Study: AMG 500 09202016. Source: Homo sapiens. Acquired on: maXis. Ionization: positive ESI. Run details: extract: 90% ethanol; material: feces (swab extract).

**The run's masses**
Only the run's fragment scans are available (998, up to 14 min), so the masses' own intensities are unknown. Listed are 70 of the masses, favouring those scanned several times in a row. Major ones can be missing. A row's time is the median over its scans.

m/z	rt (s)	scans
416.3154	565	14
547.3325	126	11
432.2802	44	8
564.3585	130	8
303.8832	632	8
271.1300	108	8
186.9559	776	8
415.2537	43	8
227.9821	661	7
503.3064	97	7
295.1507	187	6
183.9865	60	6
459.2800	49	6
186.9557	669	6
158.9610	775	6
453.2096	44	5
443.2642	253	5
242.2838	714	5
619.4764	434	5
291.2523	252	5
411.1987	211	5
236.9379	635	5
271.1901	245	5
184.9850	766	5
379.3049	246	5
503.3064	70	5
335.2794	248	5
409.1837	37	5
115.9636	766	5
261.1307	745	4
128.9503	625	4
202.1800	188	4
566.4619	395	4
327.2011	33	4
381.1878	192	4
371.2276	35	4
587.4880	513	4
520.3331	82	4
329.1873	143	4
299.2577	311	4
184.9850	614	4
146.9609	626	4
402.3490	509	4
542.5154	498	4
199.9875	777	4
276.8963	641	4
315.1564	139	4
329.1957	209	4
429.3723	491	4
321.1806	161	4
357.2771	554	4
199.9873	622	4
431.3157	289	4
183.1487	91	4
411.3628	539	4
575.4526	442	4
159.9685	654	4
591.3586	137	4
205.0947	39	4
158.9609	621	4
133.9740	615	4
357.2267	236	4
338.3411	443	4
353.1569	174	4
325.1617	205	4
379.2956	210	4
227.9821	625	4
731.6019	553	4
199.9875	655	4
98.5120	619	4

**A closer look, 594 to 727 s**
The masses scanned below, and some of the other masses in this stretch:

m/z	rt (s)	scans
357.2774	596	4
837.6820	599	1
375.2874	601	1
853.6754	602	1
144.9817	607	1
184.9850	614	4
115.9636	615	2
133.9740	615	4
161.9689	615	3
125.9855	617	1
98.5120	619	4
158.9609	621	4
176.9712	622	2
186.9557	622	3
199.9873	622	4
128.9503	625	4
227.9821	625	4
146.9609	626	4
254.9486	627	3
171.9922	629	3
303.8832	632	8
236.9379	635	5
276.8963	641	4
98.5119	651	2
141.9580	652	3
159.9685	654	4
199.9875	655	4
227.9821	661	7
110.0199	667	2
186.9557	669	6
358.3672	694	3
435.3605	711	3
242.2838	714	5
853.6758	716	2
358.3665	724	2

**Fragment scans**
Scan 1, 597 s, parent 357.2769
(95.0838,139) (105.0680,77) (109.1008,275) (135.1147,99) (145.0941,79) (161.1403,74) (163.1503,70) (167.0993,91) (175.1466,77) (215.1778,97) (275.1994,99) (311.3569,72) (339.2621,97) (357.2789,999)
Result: Tentative composition C24H37O2+.

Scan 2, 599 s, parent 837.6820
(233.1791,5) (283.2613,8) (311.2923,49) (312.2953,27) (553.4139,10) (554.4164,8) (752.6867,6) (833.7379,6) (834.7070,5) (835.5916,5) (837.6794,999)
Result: Tentative composition C48H94NaO9+. Another ion of the same compound would help confirm this.
Fragment ions: m/z 283.2613 C18H35O2+; m/z 311.2923 C20H39O2+; m/z 837.6794 C48H94NaO9+ (precursor)

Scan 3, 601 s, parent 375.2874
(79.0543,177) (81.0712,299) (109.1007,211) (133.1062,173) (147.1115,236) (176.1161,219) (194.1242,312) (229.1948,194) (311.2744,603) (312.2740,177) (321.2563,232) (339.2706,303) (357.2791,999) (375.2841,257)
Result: Tentative composition C24H39O3+.

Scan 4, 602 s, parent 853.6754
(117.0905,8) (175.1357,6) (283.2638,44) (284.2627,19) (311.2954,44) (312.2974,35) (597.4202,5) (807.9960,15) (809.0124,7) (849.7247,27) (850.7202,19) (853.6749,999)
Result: The ion is C48H94NaO10+. Another ion of the same compound would help confirm this.

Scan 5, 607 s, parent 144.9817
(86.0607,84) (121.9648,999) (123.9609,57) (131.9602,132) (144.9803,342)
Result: Reads as inorganic or metal-containing ion.

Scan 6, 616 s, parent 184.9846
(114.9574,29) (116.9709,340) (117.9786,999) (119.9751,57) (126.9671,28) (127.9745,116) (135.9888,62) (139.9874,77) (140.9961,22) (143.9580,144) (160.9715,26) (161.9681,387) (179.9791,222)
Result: Reads as inorganic or metal-containing ion.

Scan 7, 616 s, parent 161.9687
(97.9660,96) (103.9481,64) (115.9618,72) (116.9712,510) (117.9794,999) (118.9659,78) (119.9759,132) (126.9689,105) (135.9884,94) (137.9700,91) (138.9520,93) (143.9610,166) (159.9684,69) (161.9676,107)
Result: Reads as inorganic or metal-containing ion.

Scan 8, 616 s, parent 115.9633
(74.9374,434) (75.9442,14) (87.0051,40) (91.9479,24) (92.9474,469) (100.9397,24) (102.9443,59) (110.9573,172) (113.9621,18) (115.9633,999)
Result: Reads as inorganic or metal-containing ion.

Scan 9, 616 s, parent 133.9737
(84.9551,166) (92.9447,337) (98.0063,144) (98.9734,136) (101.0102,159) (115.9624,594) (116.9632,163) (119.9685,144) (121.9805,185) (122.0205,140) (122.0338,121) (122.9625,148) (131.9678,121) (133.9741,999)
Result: Reads as nickel adduct ion (NiC2H6NO2+). This scan alone may not settle the call.

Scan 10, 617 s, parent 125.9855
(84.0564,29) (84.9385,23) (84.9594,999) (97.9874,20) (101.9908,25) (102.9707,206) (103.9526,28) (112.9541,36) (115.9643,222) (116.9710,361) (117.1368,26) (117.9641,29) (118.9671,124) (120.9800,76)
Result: Reads as inorganic or metal-containing ion.

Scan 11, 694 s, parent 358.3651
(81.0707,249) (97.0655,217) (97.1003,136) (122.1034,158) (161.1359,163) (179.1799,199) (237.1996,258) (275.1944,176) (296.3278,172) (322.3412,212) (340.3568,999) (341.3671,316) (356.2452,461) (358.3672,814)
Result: The ion is C22H48NO2+. This scan alone may not settle the call.

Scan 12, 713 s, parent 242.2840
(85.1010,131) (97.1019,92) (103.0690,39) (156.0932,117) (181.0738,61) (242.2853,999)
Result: The ion is C16H36N+. Likely class: Organonitrogen compounds.
Fragment ions: m/z 85.1010 C6H13+ (C10H23N lost); m/z 97.1019 C7H13+; m/z 242.2853 C16H36N+ (precursor)

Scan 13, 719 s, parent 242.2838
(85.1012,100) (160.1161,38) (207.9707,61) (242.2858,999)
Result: The ion is C16H36N+. Likely class: Organonitrogen compounds.
Fragment ions: m/z 85.1012 C6H13+ (C10H23N lost); m/z 242.2858 C16H36N+ (precursor)

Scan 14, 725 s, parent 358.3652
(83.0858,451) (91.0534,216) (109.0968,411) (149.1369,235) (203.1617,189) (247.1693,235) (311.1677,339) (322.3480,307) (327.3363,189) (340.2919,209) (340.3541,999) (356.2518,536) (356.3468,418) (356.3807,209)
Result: Tentative composition C22H48NO2+. This scan alone may not settle the call.

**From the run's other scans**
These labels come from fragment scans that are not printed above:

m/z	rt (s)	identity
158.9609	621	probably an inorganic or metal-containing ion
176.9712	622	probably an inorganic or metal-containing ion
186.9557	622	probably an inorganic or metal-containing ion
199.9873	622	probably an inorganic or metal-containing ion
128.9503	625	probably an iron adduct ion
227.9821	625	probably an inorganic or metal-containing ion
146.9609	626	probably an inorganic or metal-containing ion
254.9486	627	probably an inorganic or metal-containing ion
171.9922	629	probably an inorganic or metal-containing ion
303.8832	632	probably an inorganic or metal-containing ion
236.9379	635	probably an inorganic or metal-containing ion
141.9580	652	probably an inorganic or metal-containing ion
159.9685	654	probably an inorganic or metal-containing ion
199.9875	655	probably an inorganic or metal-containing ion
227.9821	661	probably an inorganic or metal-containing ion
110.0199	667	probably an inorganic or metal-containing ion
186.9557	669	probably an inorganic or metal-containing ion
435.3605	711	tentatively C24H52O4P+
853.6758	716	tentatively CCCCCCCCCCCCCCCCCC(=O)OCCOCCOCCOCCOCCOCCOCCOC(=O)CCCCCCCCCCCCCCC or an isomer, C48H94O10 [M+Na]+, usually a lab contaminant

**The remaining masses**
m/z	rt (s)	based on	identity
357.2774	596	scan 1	tentatively C24H37O2+
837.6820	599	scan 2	tentatively C48H94NaO9+
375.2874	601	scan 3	tentatively C24H39O3+
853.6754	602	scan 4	probably C48H94NaO10+
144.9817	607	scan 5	probably an inorganic or metal-containing ion
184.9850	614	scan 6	probably an inorganic or metal-containing ion
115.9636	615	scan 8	probably an inorganic or metal-containing ion
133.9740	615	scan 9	probably a nickel adduct ion
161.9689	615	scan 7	probably an inorganic or metal-containing ion
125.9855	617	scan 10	probably an inorganic or metal-containing ion
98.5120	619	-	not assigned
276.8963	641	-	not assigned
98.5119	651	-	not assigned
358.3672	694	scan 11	probably C22H48NO2+
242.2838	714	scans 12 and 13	C16H36N+
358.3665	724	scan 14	tentatively C22H48NO2+